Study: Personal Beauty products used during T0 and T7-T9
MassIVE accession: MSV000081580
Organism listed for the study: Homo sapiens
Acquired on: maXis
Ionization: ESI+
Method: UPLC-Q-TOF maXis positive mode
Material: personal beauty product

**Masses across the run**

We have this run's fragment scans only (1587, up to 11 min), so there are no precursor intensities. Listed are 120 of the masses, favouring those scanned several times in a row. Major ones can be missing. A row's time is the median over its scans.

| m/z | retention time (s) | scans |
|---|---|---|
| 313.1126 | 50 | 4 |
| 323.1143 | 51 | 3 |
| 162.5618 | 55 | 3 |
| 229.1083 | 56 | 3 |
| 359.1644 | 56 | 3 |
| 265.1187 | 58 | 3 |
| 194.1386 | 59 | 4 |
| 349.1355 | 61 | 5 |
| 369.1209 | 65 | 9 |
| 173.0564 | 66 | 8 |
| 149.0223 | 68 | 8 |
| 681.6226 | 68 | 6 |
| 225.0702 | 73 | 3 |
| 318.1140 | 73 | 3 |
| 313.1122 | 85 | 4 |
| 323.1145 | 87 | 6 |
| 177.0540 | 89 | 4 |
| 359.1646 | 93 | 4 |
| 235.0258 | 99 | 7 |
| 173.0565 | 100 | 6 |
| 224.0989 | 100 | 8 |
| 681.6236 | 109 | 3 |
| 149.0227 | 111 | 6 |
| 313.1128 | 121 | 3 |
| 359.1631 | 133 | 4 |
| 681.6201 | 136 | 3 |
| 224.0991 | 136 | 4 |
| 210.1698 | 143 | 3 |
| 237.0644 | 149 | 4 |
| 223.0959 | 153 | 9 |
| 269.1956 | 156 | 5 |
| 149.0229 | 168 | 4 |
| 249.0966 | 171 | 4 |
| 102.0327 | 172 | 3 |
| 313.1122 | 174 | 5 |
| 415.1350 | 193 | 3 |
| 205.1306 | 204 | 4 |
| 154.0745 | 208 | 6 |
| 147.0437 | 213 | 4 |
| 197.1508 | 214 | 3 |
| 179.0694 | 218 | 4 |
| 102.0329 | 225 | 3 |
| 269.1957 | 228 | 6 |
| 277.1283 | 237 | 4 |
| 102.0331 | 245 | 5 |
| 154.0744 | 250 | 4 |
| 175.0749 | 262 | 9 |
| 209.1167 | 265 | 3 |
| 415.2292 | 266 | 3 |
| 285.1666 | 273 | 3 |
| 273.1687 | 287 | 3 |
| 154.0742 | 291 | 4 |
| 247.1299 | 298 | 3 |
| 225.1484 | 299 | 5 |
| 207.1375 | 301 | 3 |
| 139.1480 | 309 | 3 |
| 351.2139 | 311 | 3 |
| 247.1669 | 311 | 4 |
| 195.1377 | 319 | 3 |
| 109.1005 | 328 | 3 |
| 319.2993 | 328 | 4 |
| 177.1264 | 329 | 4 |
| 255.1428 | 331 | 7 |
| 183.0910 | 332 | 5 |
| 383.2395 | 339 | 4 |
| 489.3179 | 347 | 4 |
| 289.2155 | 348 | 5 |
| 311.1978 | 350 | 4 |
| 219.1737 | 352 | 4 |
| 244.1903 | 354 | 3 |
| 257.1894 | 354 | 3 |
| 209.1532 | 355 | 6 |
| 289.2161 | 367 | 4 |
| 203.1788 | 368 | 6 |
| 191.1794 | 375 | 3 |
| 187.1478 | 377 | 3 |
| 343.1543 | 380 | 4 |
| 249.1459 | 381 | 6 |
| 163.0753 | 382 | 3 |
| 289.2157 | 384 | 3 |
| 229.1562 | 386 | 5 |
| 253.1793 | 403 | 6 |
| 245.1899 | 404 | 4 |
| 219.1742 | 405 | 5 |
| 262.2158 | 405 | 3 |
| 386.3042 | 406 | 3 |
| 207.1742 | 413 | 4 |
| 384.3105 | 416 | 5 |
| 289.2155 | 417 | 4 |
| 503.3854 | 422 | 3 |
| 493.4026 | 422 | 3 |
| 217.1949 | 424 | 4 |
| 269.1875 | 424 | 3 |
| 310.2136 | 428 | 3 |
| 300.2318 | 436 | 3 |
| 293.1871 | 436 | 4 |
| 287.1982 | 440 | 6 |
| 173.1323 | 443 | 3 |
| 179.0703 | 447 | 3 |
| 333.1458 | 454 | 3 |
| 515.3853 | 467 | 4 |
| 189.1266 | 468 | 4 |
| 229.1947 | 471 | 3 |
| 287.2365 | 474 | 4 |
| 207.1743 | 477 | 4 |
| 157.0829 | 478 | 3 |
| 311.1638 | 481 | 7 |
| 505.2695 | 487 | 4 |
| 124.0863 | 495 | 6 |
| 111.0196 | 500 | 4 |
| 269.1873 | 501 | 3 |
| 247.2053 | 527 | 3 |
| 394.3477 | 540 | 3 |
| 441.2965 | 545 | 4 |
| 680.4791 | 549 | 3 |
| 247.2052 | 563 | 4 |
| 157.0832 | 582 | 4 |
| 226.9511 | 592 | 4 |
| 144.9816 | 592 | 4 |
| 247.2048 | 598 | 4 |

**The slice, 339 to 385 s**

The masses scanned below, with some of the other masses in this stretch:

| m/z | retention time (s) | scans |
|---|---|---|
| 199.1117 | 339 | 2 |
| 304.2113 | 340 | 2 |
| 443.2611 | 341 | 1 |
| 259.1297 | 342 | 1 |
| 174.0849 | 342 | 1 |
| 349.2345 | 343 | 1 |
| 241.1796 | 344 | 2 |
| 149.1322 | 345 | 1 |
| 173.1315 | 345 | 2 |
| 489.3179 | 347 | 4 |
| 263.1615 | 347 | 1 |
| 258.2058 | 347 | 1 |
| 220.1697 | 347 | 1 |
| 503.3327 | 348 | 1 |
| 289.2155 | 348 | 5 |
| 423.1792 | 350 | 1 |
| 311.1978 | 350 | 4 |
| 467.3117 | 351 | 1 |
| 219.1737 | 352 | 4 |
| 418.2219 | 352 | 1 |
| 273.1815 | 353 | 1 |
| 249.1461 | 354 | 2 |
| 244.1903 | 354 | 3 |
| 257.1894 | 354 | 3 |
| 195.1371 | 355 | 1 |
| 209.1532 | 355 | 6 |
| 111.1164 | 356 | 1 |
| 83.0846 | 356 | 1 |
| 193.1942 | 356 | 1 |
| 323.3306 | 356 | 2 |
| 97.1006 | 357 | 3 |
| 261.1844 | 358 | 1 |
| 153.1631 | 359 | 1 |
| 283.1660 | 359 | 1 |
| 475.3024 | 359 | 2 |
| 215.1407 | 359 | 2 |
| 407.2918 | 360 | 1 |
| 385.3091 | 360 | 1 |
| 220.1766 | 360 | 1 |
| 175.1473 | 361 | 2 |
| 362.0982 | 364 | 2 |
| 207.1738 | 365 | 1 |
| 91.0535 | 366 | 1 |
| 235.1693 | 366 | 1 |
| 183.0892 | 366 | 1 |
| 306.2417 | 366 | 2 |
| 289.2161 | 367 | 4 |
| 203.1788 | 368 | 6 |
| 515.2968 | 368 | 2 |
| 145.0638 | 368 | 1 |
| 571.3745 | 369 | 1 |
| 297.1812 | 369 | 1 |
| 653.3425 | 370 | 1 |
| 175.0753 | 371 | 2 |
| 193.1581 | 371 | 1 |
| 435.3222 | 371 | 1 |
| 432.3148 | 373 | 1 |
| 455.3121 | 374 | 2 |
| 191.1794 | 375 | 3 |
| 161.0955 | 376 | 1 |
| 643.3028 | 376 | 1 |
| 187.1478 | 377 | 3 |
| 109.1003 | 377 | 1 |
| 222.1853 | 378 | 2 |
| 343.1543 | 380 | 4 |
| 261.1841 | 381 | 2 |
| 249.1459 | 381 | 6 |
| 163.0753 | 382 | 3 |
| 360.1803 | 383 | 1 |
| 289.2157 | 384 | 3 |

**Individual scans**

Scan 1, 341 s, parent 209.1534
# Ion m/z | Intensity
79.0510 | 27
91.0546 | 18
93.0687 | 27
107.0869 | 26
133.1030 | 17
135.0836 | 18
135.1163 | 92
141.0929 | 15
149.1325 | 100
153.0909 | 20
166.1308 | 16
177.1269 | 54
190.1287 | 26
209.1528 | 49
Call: The ion is C13H21O2+.
Structure candidates for C13H22O3 [M+H-H2O]+, most likely first:
- Methyl dihydrojasmonate, CCCCCC1C(=O)CCC1CC(=O)OC: 0.24
- not listed: 0.76
Fragment ions:
- 91.0546 C7H7+
- 93.0687 C7H9+
- 135.1163 C10H15+
- 149.1325 C11H17+
- 153.0909 C9H13O2+
- 177.1269 C12H17O+
- 209.1528 precursor

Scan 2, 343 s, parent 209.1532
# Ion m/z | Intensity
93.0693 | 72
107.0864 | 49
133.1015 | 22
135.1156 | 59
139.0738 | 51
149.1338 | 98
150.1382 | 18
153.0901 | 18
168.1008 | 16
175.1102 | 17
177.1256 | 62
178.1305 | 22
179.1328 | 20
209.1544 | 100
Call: The ion is C13H21O2+.

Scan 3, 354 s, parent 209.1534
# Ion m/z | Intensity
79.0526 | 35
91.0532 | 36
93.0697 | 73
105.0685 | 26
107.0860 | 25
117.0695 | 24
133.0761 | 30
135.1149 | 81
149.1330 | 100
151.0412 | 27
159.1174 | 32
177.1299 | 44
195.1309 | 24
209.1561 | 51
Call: Mass differences fit C2H4O2 to 149.1330. By mass alone: 149.1330 C11H17+, 107.0860 C8H11+, 93.0697 C7H9+. Formula: undetermined. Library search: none.

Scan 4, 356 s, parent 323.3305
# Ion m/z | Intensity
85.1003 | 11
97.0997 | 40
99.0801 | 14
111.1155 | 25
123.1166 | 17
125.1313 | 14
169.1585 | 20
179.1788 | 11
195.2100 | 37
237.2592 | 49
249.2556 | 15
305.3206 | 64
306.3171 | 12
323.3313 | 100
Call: Best ion formula, uncertain: C22H43O+.
Fragment ions:
- 85.1003 C6H13+
- 97.0997 C7H13+
- 99.0801 C6H11O+
- 111.1155 C8H15+
- 123.1166 C9H15+
- 125.1313 C9H17+
- 169.1585 C11H21O+
- 179.1788 C13H23+
- 195.2100 C14H27+
- 237.2592 C17H33+
- 249.2556 C18H33+
- 305.3206 C22H41+
- 323.3313 precursor

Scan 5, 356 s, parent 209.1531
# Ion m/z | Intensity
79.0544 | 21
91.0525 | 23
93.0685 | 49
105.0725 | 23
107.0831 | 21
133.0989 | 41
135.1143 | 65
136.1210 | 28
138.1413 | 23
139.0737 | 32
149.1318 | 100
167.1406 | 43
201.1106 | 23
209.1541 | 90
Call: Best ion formula, uncertain: C13H21O2+. Much of the strong signal is not assigned to this ion.

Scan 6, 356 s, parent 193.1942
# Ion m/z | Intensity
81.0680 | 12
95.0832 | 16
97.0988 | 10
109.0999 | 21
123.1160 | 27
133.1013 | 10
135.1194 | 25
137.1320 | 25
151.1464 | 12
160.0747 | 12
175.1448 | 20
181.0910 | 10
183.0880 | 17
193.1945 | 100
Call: Best ion formula, uncertain: C14H25+.

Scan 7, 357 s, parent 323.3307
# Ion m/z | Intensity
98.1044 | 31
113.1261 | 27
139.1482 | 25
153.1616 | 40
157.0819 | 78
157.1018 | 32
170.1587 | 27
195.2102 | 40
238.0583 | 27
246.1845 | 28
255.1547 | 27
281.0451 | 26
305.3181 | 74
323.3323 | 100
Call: Mass differences fit H2O to 305.3181. By mass alone: 139.1482 C10H19+. Formula: undetermined. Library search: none.

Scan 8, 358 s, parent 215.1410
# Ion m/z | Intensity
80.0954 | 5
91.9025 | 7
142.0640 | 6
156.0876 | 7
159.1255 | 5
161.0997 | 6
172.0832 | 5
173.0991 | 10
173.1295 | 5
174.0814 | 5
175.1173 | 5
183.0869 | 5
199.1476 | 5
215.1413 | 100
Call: The ion is C13H20NaO+. Another ion of the same compound would help confirm this.

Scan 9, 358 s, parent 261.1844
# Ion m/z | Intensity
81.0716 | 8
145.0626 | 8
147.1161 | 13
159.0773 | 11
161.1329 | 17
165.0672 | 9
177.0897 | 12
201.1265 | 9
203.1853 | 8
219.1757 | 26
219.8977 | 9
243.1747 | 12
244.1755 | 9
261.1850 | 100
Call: Best ion formula, uncertain: C17H25O2+.

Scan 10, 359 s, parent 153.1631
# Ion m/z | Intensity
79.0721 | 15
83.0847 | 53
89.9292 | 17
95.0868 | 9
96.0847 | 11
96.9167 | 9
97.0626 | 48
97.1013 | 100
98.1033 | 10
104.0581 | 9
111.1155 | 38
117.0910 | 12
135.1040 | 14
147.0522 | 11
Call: Best ion formula, uncertain: C11H21+.
Fragment ions:
- 83.0847 C6H11+
- 95.0868 C7H11+
- 97.1013 C7H13+
- 111.1155 C8H15+

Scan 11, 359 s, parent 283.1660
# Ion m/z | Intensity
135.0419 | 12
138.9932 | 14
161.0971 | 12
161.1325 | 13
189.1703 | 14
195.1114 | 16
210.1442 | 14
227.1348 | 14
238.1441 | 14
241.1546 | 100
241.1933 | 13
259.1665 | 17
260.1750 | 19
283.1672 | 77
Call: Best ion formula, uncertain: C17H24NaO2+. Another ion of the same compound would help confirm this.

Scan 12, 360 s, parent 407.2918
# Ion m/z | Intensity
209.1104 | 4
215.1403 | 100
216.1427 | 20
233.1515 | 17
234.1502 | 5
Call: Candidate ion formulas, none certain: C23H39N2O4+ 0.23. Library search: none.

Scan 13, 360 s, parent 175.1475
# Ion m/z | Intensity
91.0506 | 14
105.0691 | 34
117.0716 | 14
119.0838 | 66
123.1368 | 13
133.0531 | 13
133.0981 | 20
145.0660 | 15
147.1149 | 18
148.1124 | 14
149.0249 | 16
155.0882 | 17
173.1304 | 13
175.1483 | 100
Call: Best ion formula, uncertain: C13H19+. Much of the strong signal is not assigned to this ion.

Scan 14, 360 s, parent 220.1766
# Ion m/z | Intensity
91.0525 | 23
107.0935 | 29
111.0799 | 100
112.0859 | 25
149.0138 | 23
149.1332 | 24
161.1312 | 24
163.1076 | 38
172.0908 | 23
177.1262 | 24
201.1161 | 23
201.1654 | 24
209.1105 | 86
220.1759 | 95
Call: Formula: undetermined. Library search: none.

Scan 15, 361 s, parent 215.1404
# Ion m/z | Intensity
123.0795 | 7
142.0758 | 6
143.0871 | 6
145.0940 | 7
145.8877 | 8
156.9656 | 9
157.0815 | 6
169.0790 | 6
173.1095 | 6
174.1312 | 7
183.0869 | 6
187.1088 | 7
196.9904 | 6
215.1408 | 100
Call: The ion is C13H20NaO+. Another ion of the same compound would help confirm this.

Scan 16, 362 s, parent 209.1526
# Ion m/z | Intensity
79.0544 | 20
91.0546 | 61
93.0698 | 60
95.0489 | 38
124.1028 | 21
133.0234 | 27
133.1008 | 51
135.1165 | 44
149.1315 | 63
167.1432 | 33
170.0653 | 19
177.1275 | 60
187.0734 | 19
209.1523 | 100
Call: Best ion formula, uncertain: C13H21O2+.
Structure candidates for C13H22O3 [M+H-H2O]+, most likely first:
- Methyl dihydrojasmonate, CCCCCC1C(=O)CCC1CC(=O)OC: 0.18
- not listed: 0.82
Fragment ions:
- 79.0544 C6H7+
- 91.0546 C7H7+
- 93.0698 C7H9+
- 95.0489 C6H7O+
- 133.1008 C10H13+
- 135.1165 C10H15+
- 149.1315 C11H17+
- 167.1432 C11H19O+
- 177.1275 C12H17O+
- 209.1523 precursor

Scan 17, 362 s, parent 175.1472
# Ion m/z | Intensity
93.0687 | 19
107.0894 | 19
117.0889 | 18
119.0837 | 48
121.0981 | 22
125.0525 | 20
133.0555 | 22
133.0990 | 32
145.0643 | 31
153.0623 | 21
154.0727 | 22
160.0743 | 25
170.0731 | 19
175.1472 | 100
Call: The ion is C13H19+. This scan alone may not settle the call. Much of the strong signal is not assigned to this ion.

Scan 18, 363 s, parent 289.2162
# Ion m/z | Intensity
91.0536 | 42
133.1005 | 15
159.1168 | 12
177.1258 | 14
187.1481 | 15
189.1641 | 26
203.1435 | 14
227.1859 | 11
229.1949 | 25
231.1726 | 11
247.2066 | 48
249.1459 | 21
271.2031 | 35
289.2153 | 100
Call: The ion is C19H29O2+.
Fragment ions:
- 91.0536 C7H7+
- 133.1005 C10H13+
- 159.1168 C12H15+
- 177.1258 C12H17O+
- 187.1481 C14H19+
- 189.1641 C14H21+
- 203.1435 C14H19O+
- 229.1949 C17H25+
- 231.1726 C16H23O+
- 247.2066 C17H27O+
- 271.2031 C19H27O+
- 289.2153 precursor

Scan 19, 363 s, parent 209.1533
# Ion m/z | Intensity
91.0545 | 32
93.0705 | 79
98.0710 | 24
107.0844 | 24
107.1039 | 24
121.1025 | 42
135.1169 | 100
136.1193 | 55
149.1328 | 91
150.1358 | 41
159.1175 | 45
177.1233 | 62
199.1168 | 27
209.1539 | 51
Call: The ion is C13H21O2+. Much of the strong signal is not assigned to this ion.

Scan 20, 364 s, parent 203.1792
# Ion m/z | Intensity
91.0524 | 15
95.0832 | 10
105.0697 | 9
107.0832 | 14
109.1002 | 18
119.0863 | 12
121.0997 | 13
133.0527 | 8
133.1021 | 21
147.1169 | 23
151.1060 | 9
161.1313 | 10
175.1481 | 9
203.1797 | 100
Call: The ion is C15H23+.

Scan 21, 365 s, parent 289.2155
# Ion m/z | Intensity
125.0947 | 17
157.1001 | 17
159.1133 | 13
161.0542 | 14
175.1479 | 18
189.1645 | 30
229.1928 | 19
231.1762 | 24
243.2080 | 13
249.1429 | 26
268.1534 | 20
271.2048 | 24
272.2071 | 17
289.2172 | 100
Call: The ion is C19H29O2+.

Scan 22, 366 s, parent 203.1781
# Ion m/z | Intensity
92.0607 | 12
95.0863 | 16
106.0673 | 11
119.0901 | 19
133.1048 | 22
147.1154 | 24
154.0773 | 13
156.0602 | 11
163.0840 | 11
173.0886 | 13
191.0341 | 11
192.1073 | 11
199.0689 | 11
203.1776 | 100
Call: The ion is C15H23+. This scan alone may not settle the call.

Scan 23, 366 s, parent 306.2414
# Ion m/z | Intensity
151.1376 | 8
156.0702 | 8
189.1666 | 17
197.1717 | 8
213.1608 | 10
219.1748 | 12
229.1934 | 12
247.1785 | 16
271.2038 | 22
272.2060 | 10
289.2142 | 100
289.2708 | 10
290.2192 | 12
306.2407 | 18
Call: Best ion formula, uncertain: C19H32NO2+.
Structure candidates for C19H28O2 [M+NH4]+, most likely first:
- androstanedione, CC12CCC3C(CCC4CC(=O)CCC43C)C1CCC2=O: 0.24
- not listed: 0.76
Fragment ions:
- 219.1748 C15H23O+
- 229.1934 C17H25+
- 271.2038 C19H27O+
- 289.2142 C19H29O2+
- 306.2407 precursor

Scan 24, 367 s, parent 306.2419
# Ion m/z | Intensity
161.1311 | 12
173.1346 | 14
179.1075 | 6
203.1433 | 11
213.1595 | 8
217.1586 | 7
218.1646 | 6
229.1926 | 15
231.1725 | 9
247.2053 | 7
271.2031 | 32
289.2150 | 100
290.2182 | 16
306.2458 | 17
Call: Best ion formula, uncertain: C19H32NO2+.
Structure candidates for C19H28O2 [M+NH4]+, most likely first:
- androstanedione, CC12CCC3C(CCC4CC(=O)CCC43C)C1CCC2=O: 0.09
- Trestolone, CC1CC2=CC(=O)CCC2C2CCC3(C)C(O)CCC3C12: 0.06
- Normethandrone, CC1(O)CCC2C3CCC4=CC(=O)CCC4C3CCC21C: 0.04
- not listed: 0.81
Fragment ions:
- 161.1311 C12H17+
- 179.1075 C11H15O2+
- 203.1433 C14H19O+
- 217.1586 C15H21O+
- 231.1725 C16H23O+
- 247.2053 C17H27O+
- 271.2031 C19H27O+
- 289.2150 C19H29O2+
- 306.2458 precursor

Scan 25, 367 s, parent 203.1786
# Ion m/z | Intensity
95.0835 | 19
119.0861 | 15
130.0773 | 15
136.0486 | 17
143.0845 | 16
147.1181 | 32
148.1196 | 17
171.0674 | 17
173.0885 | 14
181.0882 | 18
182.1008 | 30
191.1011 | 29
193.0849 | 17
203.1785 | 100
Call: The ion is C15H23+. This scan alone may not settle the call. Much of the strong signal is not assigned to this ion.

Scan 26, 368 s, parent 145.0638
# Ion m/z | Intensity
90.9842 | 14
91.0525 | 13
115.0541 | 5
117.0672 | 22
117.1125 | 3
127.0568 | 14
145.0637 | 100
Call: Ion C10H9O+, likely [M+H]+ of C10H8O; structure open.

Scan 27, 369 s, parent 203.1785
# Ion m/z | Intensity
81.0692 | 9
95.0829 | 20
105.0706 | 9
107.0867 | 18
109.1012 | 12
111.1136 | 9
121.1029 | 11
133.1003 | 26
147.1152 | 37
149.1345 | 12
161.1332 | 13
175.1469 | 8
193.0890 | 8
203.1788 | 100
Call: The ion is C15H23+.

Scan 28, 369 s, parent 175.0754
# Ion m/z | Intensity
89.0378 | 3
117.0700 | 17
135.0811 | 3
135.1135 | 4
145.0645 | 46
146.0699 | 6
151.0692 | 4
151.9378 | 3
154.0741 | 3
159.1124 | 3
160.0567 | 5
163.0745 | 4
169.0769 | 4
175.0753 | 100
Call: Best ion formula, uncertain: C11H11O2+. This spectrum alone may not be enough to confirm it.
Structure candidates for C11H12O3 [M+H-H2O]+, most likely first:
- 4-(1,3-benzodioxol-5-yl)but-3-en-2-ol, CC(O)C=Cc1ccc2c(c1)OCO2: 0.05
- 5,6,7,8-tetrahydrobenzo[f][1,3]benzodioxol-5-ol, OC1CCCc2cc3c(cc21)OCO3: 0.05
- 4-(1,3-benzodioxol-5-yl)but-2-en-1-ol, OCC=CCc1ccc2c(c1)OCO2: 0.03
- not listed: 0.87
Fragment ions:
- 89.0378 C7H5+
- 117.0700 C9H9+
- 145.0645 C10H9O+
- 175.0753 precursor

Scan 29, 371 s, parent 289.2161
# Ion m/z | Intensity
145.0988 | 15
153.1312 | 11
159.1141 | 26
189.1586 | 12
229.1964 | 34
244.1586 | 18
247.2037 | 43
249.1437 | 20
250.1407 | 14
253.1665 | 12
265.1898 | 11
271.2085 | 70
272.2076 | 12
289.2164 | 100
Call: Best ion formula, uncertain: C19H29O2+.

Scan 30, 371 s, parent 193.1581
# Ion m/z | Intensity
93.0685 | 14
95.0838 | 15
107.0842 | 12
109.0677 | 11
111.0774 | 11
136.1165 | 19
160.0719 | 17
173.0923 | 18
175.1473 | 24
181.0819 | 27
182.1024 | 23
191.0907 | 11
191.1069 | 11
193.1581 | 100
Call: Best ion formula, uncertain: C13H21O+.

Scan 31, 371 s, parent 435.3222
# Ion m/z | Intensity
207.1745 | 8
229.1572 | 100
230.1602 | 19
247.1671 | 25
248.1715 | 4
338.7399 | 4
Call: Best ion formula, uncertain: C28H44NaO2+. Another ion of the same compound would help confirm this.
Fragment ions:
- 207.1745 C14H23O+

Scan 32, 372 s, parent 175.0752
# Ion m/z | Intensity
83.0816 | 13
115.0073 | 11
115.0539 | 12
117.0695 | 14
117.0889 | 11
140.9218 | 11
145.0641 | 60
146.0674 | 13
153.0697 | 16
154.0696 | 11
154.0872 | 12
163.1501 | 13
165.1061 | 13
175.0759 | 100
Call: Best ion formula, uncertain: C11H11O2+.

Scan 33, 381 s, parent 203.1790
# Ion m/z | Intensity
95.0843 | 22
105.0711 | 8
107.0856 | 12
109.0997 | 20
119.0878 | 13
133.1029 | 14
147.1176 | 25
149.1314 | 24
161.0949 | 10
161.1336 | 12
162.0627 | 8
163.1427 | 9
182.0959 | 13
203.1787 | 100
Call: The ion is C15H23+.

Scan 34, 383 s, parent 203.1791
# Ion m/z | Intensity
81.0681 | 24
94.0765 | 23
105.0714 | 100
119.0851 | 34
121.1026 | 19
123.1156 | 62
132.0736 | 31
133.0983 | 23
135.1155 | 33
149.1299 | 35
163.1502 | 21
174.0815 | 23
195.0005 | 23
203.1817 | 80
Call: Mass differences fit C5H8 to 135.1155. Formula: undetermined. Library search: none.

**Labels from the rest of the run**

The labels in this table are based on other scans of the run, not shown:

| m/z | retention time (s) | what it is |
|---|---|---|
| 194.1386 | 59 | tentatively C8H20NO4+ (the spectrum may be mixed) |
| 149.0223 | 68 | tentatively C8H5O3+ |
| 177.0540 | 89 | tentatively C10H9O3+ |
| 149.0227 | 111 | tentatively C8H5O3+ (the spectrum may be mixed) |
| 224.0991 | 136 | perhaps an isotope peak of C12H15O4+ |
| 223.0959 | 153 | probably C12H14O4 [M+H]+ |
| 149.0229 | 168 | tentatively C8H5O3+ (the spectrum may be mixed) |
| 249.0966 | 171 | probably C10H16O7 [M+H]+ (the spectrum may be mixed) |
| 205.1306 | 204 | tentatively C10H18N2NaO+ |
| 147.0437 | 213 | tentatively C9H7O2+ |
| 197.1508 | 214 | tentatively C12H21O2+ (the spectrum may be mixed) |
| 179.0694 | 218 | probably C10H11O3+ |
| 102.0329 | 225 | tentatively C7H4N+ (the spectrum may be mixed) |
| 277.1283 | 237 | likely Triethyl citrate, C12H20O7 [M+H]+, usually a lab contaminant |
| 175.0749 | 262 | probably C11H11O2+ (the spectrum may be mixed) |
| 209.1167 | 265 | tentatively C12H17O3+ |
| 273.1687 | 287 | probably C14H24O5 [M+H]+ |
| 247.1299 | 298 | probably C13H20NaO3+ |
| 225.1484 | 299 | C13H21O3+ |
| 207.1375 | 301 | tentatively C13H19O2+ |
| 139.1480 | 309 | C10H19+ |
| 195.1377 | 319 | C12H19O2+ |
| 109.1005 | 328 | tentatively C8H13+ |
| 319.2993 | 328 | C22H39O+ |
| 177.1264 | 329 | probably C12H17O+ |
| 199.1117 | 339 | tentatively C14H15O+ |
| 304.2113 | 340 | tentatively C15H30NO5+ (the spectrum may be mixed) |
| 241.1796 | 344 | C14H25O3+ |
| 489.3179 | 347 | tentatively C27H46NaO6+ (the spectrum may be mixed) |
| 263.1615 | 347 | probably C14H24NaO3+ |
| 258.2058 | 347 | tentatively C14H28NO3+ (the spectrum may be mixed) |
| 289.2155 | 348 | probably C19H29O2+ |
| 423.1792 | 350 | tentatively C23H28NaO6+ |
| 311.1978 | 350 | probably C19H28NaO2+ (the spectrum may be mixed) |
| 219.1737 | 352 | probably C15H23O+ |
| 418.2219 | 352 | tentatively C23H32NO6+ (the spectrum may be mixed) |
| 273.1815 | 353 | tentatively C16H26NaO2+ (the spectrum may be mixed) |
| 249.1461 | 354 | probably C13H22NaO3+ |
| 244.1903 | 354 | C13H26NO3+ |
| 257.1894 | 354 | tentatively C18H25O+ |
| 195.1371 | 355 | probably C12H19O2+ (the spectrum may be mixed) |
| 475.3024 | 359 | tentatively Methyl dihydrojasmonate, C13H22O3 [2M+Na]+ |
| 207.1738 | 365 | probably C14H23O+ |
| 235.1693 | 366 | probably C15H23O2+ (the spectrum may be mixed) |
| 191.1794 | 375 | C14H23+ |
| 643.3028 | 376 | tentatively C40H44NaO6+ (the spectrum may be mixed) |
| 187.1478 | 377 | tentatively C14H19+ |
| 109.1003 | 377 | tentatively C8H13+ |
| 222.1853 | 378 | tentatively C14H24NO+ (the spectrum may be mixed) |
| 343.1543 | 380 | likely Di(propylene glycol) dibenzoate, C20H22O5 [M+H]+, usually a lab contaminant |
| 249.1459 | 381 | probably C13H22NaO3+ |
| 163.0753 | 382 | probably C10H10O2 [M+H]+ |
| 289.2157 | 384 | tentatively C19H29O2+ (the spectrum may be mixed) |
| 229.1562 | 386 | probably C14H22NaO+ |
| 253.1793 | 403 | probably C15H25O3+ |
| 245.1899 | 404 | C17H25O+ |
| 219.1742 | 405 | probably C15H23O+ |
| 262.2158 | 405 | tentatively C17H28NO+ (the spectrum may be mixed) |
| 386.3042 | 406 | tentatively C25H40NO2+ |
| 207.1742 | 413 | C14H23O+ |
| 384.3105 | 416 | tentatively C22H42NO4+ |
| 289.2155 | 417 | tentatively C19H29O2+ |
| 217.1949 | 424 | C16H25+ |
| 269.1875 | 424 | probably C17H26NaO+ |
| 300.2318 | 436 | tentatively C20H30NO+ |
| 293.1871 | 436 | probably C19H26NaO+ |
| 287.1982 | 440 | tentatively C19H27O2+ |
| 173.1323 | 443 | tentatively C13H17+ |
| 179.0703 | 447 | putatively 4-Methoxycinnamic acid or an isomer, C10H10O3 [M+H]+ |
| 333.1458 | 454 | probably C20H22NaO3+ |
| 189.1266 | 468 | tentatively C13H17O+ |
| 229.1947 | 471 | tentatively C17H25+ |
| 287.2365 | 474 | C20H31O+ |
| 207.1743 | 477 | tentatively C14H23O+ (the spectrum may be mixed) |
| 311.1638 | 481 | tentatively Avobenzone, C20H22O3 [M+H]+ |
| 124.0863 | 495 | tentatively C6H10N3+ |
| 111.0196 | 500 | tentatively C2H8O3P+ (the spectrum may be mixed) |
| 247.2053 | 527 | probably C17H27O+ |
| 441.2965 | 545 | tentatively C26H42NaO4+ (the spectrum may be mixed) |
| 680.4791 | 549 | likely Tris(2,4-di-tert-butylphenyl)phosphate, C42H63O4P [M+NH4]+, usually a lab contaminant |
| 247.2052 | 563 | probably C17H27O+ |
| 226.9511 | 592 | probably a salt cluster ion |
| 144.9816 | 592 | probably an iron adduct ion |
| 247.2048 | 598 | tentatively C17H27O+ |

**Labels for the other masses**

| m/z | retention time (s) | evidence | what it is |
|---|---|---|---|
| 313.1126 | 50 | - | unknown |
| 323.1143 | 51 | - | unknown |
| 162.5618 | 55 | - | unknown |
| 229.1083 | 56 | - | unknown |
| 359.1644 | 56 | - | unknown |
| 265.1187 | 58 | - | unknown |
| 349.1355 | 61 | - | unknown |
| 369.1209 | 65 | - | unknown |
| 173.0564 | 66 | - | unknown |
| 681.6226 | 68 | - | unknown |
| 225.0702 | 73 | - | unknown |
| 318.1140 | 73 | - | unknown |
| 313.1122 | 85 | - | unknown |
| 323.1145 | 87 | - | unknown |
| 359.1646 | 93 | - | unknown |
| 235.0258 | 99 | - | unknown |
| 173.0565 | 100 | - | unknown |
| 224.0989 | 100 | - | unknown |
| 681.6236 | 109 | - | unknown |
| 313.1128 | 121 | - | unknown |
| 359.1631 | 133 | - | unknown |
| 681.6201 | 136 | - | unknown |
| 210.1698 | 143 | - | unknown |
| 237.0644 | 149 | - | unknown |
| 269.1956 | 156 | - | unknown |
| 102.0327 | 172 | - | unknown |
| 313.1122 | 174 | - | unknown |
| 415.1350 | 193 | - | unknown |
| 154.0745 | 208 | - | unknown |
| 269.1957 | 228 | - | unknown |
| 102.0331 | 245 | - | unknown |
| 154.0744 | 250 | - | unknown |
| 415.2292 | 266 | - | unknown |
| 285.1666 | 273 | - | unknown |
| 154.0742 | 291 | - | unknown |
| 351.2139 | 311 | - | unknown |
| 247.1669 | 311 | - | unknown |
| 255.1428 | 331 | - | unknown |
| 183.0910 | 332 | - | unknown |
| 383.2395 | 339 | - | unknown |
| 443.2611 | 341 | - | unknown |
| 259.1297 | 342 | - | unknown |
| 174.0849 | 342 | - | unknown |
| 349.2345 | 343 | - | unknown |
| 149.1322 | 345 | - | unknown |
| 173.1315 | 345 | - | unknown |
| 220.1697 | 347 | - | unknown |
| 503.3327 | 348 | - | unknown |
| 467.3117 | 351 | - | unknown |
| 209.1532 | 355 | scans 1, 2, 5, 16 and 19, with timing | probably [M+H-H2O]+ of the molecule that gives 475.3024 (tentatively Methyl dihydrojasmonate) |
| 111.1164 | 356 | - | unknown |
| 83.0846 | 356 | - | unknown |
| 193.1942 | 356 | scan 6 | tentatively C14H25+ |
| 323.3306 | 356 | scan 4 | tentatively C22H43O+ |
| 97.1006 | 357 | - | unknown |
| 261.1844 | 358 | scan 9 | tentatively C17H25O2+ |
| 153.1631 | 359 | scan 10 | tentatively C11H21+ |
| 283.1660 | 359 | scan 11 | tentatively C17H24NaO2+ |
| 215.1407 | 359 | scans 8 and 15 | probably C13H20NaO+ |
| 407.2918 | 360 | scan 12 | unknown |
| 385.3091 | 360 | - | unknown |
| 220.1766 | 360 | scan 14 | unknown |
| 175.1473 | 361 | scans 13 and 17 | tentatively C13H19+ (the spectrum may be mixed) |
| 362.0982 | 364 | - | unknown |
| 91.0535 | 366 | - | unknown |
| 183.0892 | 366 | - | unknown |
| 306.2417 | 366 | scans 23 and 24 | tentatively C19H32NO2+ |
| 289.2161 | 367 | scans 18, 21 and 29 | C19H29O2+ |
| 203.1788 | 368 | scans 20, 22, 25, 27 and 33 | probably C15H23+ |
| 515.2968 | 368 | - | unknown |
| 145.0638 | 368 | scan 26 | probably C10H8O [M+H]+ |
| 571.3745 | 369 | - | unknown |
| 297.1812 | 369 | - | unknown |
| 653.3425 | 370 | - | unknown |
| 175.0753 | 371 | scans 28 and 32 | tentatively C11H11O2+ |
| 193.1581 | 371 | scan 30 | tentatively C13H21O+ |
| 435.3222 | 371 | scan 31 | tentatively C28H44NaO2+ |
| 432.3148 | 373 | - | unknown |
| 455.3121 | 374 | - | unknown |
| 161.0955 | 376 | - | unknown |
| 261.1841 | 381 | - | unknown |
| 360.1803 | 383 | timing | probably [M+NH4]+ of the molecule that gives 343.1543 (likely Di(propylene glycol) dibenzoate), usually a lab contaminant |
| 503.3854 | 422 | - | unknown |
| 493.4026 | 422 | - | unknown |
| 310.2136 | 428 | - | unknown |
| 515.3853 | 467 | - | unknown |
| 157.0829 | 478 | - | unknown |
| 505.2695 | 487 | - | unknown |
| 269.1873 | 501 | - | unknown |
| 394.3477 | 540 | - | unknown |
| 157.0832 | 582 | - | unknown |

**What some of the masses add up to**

- At 359 s, 2 masses probably come from one molecule, tentatively Methyl dihydrojasmonate (C13H22O3): 475.3024 [2M+Na]+ and 209.1532 [M+H-H2O]+.
- At 380 s, 2 masses probably come from one molecule, likely Di(propylene glycol) dibenzoate (C20H22O5), usually a lab contaminant: 343.1543 [M+H]+ and 360.1803 [M+NH4]+.